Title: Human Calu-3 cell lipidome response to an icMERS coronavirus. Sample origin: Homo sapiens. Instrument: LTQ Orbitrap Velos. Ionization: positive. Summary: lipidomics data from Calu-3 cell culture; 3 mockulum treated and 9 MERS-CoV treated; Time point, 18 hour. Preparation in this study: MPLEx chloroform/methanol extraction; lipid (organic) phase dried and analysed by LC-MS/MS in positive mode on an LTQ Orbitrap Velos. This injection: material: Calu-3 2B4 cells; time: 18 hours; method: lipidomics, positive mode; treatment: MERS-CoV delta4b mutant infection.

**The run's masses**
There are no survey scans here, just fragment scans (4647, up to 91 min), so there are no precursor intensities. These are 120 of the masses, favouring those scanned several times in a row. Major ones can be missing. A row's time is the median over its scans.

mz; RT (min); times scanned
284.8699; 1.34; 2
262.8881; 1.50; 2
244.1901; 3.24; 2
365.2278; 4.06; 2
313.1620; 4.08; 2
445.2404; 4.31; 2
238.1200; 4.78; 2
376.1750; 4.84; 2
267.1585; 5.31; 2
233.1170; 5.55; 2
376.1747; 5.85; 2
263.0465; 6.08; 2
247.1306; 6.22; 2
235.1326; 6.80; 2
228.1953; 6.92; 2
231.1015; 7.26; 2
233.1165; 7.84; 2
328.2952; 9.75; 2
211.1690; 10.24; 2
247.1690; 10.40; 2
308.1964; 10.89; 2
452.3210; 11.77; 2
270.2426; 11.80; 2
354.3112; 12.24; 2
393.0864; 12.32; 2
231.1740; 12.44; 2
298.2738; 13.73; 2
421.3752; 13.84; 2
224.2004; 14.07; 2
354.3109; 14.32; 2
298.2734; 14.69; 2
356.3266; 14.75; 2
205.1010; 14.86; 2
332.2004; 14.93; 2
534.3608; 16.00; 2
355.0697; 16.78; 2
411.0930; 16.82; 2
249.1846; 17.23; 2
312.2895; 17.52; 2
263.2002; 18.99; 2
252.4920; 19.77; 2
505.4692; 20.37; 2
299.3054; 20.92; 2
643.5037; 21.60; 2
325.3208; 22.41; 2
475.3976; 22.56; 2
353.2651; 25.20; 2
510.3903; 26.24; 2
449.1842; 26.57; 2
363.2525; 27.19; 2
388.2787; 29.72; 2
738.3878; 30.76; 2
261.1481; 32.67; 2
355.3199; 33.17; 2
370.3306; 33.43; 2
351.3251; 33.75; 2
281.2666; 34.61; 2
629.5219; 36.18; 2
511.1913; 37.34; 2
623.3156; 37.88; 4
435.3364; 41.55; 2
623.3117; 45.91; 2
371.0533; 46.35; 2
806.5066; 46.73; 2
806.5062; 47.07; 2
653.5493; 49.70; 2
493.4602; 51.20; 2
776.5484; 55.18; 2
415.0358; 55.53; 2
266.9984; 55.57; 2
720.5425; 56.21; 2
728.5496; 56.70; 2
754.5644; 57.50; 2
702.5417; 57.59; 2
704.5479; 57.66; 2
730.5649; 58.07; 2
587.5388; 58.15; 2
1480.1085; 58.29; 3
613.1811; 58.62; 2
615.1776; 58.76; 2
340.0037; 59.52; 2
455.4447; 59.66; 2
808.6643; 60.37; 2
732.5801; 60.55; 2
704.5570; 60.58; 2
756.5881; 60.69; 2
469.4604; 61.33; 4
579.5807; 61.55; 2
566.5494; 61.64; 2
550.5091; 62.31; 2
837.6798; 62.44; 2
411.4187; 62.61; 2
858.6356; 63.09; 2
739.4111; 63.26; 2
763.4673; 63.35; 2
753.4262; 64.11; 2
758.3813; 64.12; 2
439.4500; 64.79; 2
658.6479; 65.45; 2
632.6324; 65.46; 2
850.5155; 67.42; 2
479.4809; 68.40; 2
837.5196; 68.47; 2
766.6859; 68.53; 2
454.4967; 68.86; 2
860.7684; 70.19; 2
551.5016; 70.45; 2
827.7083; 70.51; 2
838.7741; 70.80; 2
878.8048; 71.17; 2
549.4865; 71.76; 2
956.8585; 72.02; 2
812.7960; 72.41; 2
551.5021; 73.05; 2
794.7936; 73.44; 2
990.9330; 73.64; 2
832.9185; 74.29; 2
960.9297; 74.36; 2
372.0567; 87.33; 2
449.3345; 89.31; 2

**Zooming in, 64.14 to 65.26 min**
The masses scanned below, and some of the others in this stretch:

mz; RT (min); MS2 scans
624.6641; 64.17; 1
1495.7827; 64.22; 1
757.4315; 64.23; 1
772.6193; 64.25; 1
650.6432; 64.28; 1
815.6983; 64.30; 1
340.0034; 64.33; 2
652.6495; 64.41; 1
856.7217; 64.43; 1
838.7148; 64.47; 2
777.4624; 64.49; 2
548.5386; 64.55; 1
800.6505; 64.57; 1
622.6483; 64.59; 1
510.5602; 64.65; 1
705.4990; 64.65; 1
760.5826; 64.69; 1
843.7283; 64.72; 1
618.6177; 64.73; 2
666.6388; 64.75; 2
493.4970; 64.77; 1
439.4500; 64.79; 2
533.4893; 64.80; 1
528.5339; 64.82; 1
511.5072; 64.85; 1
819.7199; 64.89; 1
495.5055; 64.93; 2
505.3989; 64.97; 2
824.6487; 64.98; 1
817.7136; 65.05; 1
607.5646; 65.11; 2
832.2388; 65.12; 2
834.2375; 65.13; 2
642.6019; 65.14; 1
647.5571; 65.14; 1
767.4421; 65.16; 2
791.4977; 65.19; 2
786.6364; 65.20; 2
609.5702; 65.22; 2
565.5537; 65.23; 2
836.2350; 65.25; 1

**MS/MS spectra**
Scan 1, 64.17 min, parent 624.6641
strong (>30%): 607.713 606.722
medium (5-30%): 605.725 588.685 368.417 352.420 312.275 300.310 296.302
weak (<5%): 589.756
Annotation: Ion formula probably C41H86NO2+. This scan alone may not settle the call.

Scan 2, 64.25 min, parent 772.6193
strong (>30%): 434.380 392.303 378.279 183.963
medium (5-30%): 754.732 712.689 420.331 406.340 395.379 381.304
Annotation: Ion formula probably C44H87NO7P+.

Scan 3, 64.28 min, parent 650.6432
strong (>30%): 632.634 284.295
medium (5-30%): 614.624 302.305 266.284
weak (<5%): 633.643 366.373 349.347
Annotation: A weak lead: Cer 42:1;O2, C42H83NO3, [M+H]+. Confidence 0.67.
Peak formulas, by exact mass:
- 266.284 C18H36N+
- 284.295 C18H38NO+
- 302.305 C18H40NO2+
- 614.624 C42H80NO+ (loss of 2 H2O)
- 632.634 C42H82NO2+ (loss of H2O)

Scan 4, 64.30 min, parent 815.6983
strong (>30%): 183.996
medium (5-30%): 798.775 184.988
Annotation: Ion formula probably C47H96N2O6P+.

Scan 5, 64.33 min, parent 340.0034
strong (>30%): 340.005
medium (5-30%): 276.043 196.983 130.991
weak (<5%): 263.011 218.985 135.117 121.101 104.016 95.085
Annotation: Low-mass fragments fit 135.117 C10H15+, 121.101 C9H13+, 95.085 C7H11+.

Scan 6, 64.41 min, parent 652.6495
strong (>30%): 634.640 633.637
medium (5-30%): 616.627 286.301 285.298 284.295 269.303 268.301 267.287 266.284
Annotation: Ion formula probably C42H84NO3+. What was isolated is the M+2 isotope of that ion.

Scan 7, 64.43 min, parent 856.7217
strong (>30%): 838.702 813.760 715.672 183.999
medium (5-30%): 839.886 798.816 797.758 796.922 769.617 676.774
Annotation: Ion formula probably C50H98NO9+. This scan alone may not settle the call.

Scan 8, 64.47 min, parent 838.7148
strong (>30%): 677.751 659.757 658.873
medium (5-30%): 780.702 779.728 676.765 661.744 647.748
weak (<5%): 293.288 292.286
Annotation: Ion formula C50H96NO8+; adduct and structure open. This scan alone may not settle the call. Much of the strong signal is not assigned to this ion.

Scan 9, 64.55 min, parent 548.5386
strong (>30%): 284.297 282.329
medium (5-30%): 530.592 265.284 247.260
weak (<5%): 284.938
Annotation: Ion formula probably C36H70NO2+. This scan alone may not settle the call.

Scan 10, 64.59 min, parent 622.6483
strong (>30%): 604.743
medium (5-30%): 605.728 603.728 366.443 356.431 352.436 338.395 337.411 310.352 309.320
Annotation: Ion formula C41H84NO2+; adduct and structure open. This scan alone may not settle the call.

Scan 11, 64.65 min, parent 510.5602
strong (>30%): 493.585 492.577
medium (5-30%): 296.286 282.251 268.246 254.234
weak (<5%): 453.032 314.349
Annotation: Ion formula C34H72NO+; adduct and structure open. This scan alone may not settle the call.

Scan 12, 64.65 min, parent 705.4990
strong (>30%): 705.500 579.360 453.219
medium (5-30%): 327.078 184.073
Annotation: Ion formula probably C42H70N2NaO3S+. This scan alone may not settle the call. Confidence 0.70.
Peak formulas, by exact mass:
- 453.219 C24H34N2NaO3S+
- 579.360 C33H52N2NaO3S+ (loss of C9H18)
- 705.500 C42H70N2NaO3S+ precursor

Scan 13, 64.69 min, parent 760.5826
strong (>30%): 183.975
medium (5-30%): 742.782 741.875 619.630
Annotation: Ion formula probably C42H83NO8P+. This scan alone may not settle the call. Much of the strong signal is not assigned to this ion.

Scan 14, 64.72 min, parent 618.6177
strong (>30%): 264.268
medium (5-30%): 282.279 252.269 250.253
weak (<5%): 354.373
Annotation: [M+H-H2O]+ of Cer 18:1;O2/23:0, C41H81NO3 (rule-based lipid annotation).
Peak formulas, by exact mass:
- 250.253 C17H32N+
- 252.269 C17H34N+
- 264.268 C18H34N+
- 282.279 C18H36NO+

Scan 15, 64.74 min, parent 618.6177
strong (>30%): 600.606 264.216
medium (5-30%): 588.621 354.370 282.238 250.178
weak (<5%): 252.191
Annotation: Likely inorganic or metal-containing ion. Confidence 0.80.

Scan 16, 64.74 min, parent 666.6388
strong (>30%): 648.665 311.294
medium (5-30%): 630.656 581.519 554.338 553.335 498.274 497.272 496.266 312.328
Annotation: Ion formula probably C42H84NO4+.

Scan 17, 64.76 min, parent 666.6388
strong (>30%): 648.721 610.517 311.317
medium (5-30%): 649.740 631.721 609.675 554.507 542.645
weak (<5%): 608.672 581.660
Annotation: Ion formula probably C42H84NO4+. Much of the strong signal is not assigned to this ion.

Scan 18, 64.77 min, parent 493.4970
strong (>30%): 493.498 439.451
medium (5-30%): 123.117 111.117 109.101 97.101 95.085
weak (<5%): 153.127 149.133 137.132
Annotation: Ion formula probably C33H65O2+. This scan alone may not settle the call. Confidence 0.72.
Peak formulas, by exact mass:
- 95.085 C7H11+
- 97.101 C7H13+
- 109.101 C8H13+
- 111.117 C8H15+
- 123.117 C9H15+
- 137.132 C10H17+
- 149.133 C11H17+
- 153.127 C10H17O+
- 439.451 C29H59O2+ (loss of C4H6)
- 493.498 C33H65O2+ precursor

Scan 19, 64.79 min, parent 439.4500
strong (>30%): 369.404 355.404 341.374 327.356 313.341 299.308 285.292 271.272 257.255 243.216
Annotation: Ion formula C29H59O2+; adduct and structure open. This scan alone may not settle the call. Much of the strong signal is not assigned to this ion.

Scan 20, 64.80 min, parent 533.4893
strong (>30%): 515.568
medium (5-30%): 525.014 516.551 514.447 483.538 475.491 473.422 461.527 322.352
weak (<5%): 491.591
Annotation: Ion formula probably C33H66NaO3+. This ion alone may not settle the call.

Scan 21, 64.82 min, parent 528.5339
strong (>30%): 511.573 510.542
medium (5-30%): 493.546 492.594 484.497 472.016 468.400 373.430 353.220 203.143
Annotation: Ion formula probably C33H70NO3+. This scan alone may not settle the call. Much of the strong signal is not assigned to this ion.

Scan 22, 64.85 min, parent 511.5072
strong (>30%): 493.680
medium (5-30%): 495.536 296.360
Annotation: Ion formula C33H67O3+; adduct and structure open. This scan alone may not settle the call.

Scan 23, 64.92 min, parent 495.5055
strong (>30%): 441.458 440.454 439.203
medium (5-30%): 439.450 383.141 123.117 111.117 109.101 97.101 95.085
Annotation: Low-mass fragments fit 123.117 C9H15+, 111.117 C8H15+, 109.101 C8H13+, 97.101 C7H13+, 95.085 C7H11+.

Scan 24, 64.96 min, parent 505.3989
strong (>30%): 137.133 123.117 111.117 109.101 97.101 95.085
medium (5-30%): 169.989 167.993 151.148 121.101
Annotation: Ion formula probably C30H53N2O4+. This scan alone may not settle the call. Confidence 0.71.
Peak formulas, by exact mass:
- 95.085 C7H11+
- 97.101 C7H13+
- 109.101 C8H13+
- 111.117 C8H15+
- 121.101 C9H13+
- 123.117 C9H15+
- 137.133 C10H17+
- 151.148 C11H19+

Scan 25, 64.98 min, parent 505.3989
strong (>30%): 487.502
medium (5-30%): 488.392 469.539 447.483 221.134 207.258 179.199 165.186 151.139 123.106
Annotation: Ion formula probably C30H53N2O4+. This scan alone may not settle the call.

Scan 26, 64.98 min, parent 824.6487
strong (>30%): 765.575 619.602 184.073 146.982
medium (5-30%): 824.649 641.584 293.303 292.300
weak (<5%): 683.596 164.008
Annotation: Ion formula probably C46H92NNaO7P+. Confidence 0.64. Likely class: Glycerophospholipids.
Peak formulas, by exact mass:
- 146.982 C2H5NaO4P+
- 292.300 C20H38N+
- 765.575 C43H83NaO7P+ (loss of C3H9N)
- 824.649 C46H92NNaO7P+ precursor

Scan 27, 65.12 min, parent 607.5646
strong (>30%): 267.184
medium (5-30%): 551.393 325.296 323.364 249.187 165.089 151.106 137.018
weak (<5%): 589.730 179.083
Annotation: Ion formula C39H75O4+; adduct and structure open. This scan alone may not settle the call.

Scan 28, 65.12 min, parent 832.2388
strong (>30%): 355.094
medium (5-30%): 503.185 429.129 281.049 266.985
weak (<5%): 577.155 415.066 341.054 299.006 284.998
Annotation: Likely siloxane background ion. This scan alone may not settle the call. Confidence 0.93.

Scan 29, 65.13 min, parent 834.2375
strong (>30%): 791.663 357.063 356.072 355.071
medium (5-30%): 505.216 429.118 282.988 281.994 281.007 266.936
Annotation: Likely siloxane background ion. This scan alone may not settle the call. Confidence 0.93.

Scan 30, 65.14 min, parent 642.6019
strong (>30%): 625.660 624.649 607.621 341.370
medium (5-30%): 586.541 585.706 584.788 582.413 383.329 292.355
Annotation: Ion formula probably C39H80NO5+.

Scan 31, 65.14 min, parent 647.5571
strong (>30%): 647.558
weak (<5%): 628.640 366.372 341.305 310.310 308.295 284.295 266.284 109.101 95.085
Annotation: C39H76NaO5+; most likely C39H76O5 as [M+Na]+. No structure assigned.

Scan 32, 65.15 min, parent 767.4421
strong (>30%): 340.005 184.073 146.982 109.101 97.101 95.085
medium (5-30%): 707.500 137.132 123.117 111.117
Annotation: Low-mass fragments fit 137.132 C10H17+, 123.117 C9H15+, 111.117 C8H15+, 109.101 C8H13+, 97.101 C7H13+, 95.085 C7H11+.

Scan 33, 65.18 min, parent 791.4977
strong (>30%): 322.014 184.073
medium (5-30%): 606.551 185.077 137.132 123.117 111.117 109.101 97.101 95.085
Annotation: Low-mass fragments fit 137.132 C10H17+, 123.117 C9H15+, 111.117 C8H15+, 109.101 C8H13+, 97.101 C7H13+, 95.085 C7H11+.

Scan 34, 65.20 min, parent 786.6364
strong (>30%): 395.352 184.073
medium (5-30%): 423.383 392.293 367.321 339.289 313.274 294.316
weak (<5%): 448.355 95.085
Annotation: A weak lead: PE O-40:2, C45H88NO7P, [M+H]+. Confidence 0.61.
Peak formulas, by exact mass:
- 95.085 C7H11+
- 184.073 C5H15NO4P+
- 294.316 C20H40N+
- 313.274 C19H37O3+
- 339.289 C21H39O3+
- 367.321 C23H43O3+
- 392.293 C20H43NO4P+
- 395.352 C25H47O3+
- 423.383 C27H51O3+
- 448.355 C24H51NO4P+

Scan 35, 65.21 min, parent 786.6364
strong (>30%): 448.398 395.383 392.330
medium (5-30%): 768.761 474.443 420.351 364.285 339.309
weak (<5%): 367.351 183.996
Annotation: A weak lead: PE O-40:2, C45H88NO7P, [M+H]+. This scan alone may not settle the call. Confidence 0.57.
Peak formulas, by exact mass:
- 364.285 C22H38NO3+

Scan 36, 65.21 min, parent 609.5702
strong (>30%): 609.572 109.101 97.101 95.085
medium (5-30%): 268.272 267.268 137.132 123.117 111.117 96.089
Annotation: Low-mass fragments fit 137.132 C10H17+, 123.117 C9H15+, 111.117 C8H15+, 109.101 C8H13+, 97.101 C7H13+, 95.085 C7H11+. Candidate ion formulas, none certain: C41H73N2O+ 0.30.

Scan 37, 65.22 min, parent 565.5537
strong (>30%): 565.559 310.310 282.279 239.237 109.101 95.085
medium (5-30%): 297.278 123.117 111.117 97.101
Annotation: Low-mass fragments fit 123.117 C9H15+, 111.117 C8H15+, 109.101 C8H13+, 97.101 C7H13+, 95.085 C7H11+.

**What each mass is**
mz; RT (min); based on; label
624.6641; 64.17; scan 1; tentatively C41H86NO2+
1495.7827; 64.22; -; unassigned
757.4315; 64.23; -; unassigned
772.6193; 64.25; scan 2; tentatively C44H87NO7P+
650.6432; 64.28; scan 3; tentatively Cer 42:1;O2, C42H83NO3 [M+H]+
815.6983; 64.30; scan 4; tentatively C47H96N2O6P+
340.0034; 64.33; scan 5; unassigned
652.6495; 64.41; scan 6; perhaps an isotope peak of C42H84NO3+
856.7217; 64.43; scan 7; tentatively C50H98NO9+
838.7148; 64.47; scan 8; probably C50H96NO8+ (the spectrum may be mixed)
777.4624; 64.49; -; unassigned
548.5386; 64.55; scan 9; tentatively C36H70NO2+
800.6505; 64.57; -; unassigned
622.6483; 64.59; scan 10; probably C41H84NO2+
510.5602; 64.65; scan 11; probably C34H72NO+
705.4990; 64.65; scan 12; tentatively C42H70N2NaO3S+
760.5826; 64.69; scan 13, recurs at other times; tentatively C42H83NO8P+ (the spectrum may be mixed) (perhaps background, or a peak's tail)
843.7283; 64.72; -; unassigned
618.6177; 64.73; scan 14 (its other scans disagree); Cer 18:1;O2/23:0, C41H81NO3 [M+H-H2O]+
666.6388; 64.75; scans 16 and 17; tentatively C42H84NO4+
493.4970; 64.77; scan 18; tentatively C33H65O2+
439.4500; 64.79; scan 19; probably C29H59O2+ (the spectrum may be mixed)
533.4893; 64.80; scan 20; tentatively C33H66NaO3+
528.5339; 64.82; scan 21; tentatively C33H70NO3+ (the spectrum may be mixed)
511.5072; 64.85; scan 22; probably C33H67O3+
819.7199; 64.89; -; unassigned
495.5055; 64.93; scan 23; unassigned
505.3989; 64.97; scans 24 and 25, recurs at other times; tentatively C30H53N2O4+ (perhaps background, or a peak's tail)
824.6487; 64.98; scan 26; tentatively C46H92NNaO7P+
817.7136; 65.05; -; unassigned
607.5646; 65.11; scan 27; probably C39H75O4+
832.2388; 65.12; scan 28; probably a siloxane background ion
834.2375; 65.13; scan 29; probably a siloxane background ion
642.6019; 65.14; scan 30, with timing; probably [M+NH4]+ of the molecule that gives 647.5571 (C39H76O5)
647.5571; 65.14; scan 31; probably C39H76O5 [M+Na]+
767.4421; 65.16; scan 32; unassigned
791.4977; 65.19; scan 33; unassigned
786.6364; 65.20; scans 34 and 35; tentatively PE O-40:2, C45H88NO7P [M+H]+
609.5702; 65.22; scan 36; unassigned
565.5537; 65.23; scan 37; unassigned
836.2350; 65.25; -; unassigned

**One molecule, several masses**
- At 65.14 min, 2 masses probably come from one molecule, C39H76O5: 647.5571 [M+Na]+ and 642.6019 [M+NH4]+.